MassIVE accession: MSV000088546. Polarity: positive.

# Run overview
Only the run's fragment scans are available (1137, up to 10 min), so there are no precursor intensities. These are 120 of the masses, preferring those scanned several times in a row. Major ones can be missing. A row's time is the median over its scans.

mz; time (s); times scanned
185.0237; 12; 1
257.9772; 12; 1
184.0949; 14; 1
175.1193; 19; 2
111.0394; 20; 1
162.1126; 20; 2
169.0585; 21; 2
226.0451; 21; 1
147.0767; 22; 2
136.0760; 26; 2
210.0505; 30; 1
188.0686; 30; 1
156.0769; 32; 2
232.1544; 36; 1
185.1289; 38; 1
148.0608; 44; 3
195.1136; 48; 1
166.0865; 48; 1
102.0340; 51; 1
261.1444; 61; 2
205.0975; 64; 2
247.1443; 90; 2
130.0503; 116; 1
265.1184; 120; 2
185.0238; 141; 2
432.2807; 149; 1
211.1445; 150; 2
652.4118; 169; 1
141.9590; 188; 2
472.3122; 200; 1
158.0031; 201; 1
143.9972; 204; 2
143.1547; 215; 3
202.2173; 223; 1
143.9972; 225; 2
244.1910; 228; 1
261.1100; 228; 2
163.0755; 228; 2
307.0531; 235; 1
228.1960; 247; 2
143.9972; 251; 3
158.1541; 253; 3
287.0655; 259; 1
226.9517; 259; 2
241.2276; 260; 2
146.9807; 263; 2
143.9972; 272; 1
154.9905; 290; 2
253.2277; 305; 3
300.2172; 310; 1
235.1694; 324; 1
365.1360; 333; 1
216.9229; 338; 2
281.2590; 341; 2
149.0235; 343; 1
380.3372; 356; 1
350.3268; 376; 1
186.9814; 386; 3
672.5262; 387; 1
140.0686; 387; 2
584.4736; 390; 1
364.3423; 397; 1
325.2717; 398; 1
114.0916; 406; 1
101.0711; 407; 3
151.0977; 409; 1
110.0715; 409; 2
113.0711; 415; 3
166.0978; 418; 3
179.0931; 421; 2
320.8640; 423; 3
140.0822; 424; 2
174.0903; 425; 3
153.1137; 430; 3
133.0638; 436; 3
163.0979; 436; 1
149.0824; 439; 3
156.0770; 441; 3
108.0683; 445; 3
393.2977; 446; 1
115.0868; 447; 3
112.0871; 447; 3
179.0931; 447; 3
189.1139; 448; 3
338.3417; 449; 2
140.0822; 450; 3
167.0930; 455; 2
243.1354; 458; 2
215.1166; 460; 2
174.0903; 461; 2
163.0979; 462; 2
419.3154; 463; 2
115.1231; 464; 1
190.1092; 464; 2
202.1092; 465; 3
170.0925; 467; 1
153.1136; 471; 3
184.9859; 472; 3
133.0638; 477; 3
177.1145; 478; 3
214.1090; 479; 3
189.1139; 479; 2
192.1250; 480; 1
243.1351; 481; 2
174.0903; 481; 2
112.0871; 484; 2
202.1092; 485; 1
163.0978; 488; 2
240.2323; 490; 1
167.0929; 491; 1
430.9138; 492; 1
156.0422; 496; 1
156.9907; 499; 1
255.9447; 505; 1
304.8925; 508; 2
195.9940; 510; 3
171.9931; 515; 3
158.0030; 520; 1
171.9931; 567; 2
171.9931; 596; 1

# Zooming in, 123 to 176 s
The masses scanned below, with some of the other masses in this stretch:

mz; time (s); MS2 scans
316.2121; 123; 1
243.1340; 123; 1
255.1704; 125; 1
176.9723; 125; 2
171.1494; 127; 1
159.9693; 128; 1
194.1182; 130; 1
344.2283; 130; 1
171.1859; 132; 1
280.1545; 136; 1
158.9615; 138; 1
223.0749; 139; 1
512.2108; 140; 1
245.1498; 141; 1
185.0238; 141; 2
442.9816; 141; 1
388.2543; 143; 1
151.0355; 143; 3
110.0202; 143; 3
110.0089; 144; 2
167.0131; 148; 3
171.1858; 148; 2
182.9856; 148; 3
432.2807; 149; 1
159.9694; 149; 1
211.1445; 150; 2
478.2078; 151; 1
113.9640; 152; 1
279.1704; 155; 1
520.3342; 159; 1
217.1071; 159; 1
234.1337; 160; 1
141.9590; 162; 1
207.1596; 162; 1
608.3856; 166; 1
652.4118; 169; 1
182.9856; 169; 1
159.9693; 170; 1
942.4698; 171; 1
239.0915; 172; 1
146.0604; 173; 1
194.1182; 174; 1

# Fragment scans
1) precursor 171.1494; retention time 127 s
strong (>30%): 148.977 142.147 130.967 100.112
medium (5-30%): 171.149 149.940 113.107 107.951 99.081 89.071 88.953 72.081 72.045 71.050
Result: Likely formula C9H18N2O ([M+H]+, ion C9H19N2O+).
Peaks:
  71.050 C4H7O+
  72.045 C3H6NO+
  72.081 C4H10N+
  89.071 C3H9N2O+
  99.081 C6H11O+
  100.112 C6H14N+
  113.107 C6H13N2+
  171.149 C9H19N2O+ (precursor)

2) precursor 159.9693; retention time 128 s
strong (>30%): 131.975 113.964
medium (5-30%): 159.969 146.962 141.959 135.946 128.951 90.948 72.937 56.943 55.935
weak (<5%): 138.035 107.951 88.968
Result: Reads as inorganic or metal-containing ion.

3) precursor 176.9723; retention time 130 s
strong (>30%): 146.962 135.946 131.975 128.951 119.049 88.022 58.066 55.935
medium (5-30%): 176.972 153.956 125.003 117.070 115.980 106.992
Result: Likely iron adduct ion: FeC3H7NO4+.

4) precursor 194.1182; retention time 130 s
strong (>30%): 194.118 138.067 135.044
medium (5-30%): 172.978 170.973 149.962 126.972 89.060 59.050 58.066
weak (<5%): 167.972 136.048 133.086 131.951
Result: Likely formula C11H15NO2 ([M+H]+, ion C11H16NO2+). A better scan would help confirm this.
Peaks:
  58.066 C3H8N+
  59.050 C3H7O+
  135.044 C8H7O2+
  194.118 C11H16NO2+ (precursor)

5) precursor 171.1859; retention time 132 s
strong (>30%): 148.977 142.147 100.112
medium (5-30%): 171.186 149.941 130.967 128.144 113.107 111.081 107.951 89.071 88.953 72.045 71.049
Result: Likely formula C10H22N2 ([M+H]+, ion C10H23N2+).
Peaks:
  100.112 C6H14N+
  113.107 C6H13N2+
  128.144 C8H18N+
  171.186 C10H23N2+ (precursor)

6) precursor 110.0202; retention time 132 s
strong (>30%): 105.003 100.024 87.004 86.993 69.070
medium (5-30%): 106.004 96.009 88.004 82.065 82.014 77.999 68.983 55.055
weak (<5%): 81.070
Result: Reads as inorganic or metal-containing ion. A better scan would help confirm this.

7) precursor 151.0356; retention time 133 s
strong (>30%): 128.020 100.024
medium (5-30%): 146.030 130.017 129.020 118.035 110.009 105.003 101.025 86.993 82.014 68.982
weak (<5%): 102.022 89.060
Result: Likely magnesium adduct ion: MgC5H7N2O2+.

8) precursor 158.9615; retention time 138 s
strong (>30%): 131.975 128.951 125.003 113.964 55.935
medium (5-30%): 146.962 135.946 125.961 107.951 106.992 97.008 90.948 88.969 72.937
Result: Reads as salt cluster ion.

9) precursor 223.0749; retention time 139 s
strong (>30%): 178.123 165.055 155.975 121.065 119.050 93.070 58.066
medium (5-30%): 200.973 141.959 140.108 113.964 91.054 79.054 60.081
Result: Small ions: 121.065 C8H9O+, 93.070 C7H9+, 91.054 C7H7+, 79.054 C6H7+, 60.081 C3H10N+, 58.066 C3H8N+.

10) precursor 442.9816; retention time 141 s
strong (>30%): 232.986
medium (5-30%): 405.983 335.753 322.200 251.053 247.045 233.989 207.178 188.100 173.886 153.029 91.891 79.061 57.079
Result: Reads as inorganic or metal-containing ion.

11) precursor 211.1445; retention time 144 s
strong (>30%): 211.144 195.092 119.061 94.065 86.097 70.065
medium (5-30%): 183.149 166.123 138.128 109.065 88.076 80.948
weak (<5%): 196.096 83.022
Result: Composition C11H19N2O2+; not identified further. Likely class: Carboxylic acids and derivatives.
Peaks:
  70.065 C4H8N+
  86.097 C5H12N+
  88.076 C4H10NO+
  94.065 C6H8N+
  109.065 C7H9O+
  138.128 C9H16N+
  166.123 C10H16NO+
  183.149 C10H19N2O+
  211.144 C11H19N2O2+ (precursor)

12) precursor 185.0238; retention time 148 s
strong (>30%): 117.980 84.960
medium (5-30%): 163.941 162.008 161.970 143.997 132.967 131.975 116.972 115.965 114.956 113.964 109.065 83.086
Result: Reads as inorganic or metal-containing ion.

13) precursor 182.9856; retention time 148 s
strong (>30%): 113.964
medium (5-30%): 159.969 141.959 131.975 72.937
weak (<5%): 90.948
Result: Reads as inorganic or metal-containing ion.

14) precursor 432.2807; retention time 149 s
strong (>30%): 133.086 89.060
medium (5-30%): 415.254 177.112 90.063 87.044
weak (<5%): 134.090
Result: Likely Nonaethylene glycol, OCCOCCOCCOCCOCCOCCOCCOCCOCCO (C18H38O10, [M+NH4]+). Likely class: Organooxygen compounds.
Ranked candidates for C18H38O10 [M+NH4]+:
  Nonaethylene glycol, OCCOCCOCCOCCOCCOCCOCCOCCOCCO, p=88%
  other, p=12%
Peaks:
  87.044 C4H7O2+
  89.060 C4H9O2+ (piece *CCOCCO)
  133.086 C6H13O3+ (piece *CCOCCOCCO)
  177.112 C8H17O4+ (piece *CCOCCOCCOCCO)
  415.254 C18H39O10+

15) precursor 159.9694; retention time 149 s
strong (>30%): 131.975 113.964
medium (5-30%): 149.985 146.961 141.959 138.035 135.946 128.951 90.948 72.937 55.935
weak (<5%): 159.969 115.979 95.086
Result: Reads as inorganic or metal-containing ion.

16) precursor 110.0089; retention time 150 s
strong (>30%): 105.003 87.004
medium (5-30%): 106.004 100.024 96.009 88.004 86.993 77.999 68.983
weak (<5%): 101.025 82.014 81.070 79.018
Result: Likely magnesium adduct ion: MgC3H4NO2+.

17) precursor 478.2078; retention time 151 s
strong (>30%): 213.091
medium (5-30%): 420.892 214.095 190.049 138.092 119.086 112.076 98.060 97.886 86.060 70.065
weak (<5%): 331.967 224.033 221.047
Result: Small ions: 138.092 C8H12NO+, 119.086 C9H11+, 112.076 C6H10NO+, 98.060 C5H8NO+, 86.060 C4H8NO+, 70.065 C4H8N+.

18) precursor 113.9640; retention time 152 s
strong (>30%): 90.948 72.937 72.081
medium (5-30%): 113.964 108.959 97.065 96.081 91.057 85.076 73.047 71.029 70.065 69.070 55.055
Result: Likely iron adduct ion: FeC2H4NO+. A better scan would help confirm this.

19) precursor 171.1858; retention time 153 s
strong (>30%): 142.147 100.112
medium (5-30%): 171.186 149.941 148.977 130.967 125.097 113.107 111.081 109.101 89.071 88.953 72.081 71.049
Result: Likely formula C10H22N2 ([M+H]+, ion C10H23N2+).
Ranked candidates for C10H22N2 [M+H]+:
  N,N,N',N'-tetraethylethene-1,2-diamine, CCN(C=CN(CC)CC)CC, p=17%
  other, p=83%
Peaks:
  72.081 C4H10N+
  100.112 C6H14N+
  113.107 C6H13N2+
  171.186 C10H23N2+ (precursor)

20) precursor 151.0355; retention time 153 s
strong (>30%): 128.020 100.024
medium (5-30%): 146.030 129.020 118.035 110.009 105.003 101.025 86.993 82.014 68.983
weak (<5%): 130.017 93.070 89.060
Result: Likely magnesium adduct ion: MgC5H7N2O2+.

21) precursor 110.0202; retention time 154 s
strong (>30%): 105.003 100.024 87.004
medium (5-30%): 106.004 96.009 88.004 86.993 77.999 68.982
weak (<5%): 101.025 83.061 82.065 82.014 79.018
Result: Reads as inorganic or metal-containing ion.

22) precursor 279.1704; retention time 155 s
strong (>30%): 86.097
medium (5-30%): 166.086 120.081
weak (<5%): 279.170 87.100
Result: Tentatively H-Leu-Phe-OH, CC(C)CC(N)C(=O)NC(Cc1ccccc1)C(=O)O or a related isomer (C15H22N2O3, [M+H]+). Likely class: Carboxylic acids and derivatives.
Peaks:
  86.097 C5H12N+
  120.081 C8H10N+
  166.086 C9H12NO2+
  279.170 C15H23N2O3+ (precursor)

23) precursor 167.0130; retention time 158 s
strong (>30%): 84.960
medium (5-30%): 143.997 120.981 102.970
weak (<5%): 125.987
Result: Reads as inorganic or metal-containing ion.

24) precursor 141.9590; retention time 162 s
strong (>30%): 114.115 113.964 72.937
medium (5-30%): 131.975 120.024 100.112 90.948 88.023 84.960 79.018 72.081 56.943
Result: Reads as inorganic or metal-containing ion.

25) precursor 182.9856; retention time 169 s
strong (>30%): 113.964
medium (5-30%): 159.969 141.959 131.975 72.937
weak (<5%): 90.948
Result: Reads as inorganic or metal-containing ion.

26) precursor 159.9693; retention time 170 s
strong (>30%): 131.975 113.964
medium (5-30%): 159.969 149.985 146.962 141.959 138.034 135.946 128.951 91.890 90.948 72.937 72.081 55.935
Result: Reads as inorganic or metal-containing ion.

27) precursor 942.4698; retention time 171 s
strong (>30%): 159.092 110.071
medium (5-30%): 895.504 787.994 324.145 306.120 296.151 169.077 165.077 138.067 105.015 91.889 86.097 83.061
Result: Tentatively CC(C)CC(NC(=O)C(CC(C)C)NC(=O)C(CO)NC(=O)C(C)NC(=O)C(CO)NC(=O)C(CCC(=O)O)NC(=O)C(Cc1c[nH]c2ccccc12)NC(=O)C(N)Cc1cnc[nH]1)C(=O)O or a related isomer (C43H63N11O13, [M+H]+).
Peaks:
  83.061 C4H7N2+
  86.097 C5H12N+
  110.071 C5H8N3+
  138.067 C6H8N3O+
  159.092 C10H11N2+
  165.077 C7H9N4O+
  169.077 C11H9N2+
  296.151 C16H18N5O+
  306.120 C13H16N5O4+

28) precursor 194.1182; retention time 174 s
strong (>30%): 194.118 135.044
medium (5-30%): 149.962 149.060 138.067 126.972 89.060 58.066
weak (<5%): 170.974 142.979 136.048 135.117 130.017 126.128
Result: Ion formula probably C11H16NO2+.
Ranked candidates for C11H16NO2 [M]+:
  (3-carboxyphenyl)methyl-trimethylazanium, C[N+](C)(C)Cc1cccc(C(=O)O)c1, p=47%
  (4-carboxyphenyl)methyl-trimethylazanium, C[N+](C)(C)Cc1ccc(C(=O)O)cc1, p=5%
  other, p=48%
Peaks:
  58.066 C3H8N+
  135.044 C8H7O2+
  135.117 C10H15+
  149.060 C9H9O2+
  194.118 C11H16NO2+ (precursor)

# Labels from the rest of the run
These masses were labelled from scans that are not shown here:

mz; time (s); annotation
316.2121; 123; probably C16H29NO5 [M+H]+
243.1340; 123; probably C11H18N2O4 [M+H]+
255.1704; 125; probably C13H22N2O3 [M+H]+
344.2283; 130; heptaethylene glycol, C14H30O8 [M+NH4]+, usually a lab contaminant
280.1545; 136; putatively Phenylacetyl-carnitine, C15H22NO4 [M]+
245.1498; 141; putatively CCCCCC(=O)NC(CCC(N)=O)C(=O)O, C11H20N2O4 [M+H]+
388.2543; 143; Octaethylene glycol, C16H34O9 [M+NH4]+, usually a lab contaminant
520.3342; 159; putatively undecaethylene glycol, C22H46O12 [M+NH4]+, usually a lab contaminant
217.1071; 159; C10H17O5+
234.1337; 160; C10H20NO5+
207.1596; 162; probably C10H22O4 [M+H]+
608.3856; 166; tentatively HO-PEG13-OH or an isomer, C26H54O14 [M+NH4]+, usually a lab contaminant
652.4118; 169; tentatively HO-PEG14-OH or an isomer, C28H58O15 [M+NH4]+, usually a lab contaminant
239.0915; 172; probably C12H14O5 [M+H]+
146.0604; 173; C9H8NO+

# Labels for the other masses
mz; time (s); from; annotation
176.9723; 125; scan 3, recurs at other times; probably an iron adduct ion (perhaps background, or a peak's tail)
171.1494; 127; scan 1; probably C9H18N2O [M+H]+
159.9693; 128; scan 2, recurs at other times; probably an inorganic or metal-containing ion (perhaps background, or a peak's tail)
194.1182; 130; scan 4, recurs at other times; probably C11H15NO2 [M+H]+ (perhaps background, or a peak's tail)
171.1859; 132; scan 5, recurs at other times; probably C10H22N2 [M+H]+ (perhaps background, or a peak's tail)
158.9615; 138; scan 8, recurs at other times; probably a salt cluster ion (perhaps background, or a peak's tail)
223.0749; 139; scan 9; not assigned
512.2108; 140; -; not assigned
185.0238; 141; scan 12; probably an inorganic or metal-containing ion
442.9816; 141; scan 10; probably an inorganic or metal-containing ion
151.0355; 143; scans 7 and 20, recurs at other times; probably a magnesium adduct ion (perhaps background, or a peak's tail)
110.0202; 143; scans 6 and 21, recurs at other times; probably an inorganic or metal-containing ion (perhaps background, or a peak's tail)
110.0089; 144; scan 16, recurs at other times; probably a magnesium adduct ion (perhaps background, or a peak's tail)
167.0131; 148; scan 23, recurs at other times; probably an inorganic or metal-containing ion (perhaps background, or a peak's tail)
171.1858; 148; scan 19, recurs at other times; probably C10H22N2 [M+H]+ (perhaps background, or a peak's tail)
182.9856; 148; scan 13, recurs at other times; probably an inorganic or metal-containing ion (perhaps background, or a peak's tail)
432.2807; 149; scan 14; likely Nonaethylene glycol, C18H38O10 [M+NH4]+, usually a lab contaminant
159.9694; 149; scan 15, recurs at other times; probably an inorganic or metal-containing ion (perhaps background, or a peak's tail)
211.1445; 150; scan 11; C11H19N2O2+
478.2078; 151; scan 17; not assigned
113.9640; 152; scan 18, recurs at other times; probably an iron adduct ion (perhaps background, or a peak's tail)
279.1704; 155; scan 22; tentatively H-Leu-Phe-OH or an isomer, C15H22N2O3 [M+H]+
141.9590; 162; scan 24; probably an inorganic or metal-containing ion
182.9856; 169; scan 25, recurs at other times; probably an inorganic or metal-containing ion (perhaps background, or a peak's tail)
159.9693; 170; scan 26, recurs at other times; probably an inorganic or metal-containing ion (perhaps background, or a peak's tail)
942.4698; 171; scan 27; tentatively CC(C)CC(NC(=O)C(CC(C)C)NC(=O)C(CO)NC(=O)C(C)NC(=O)C(CO)NC(=O)C(CCC(=O)O)NC(=O)C(Cc1c[nH]c2ccccc12)NC(=O)C(N)Cc1cnc[nH]1)C(=O)O or an isomer, C43H63N11O13 [M+H]+
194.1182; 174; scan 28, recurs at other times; tentatively C11H16NO2+ (perhaps background, or a peak's tail)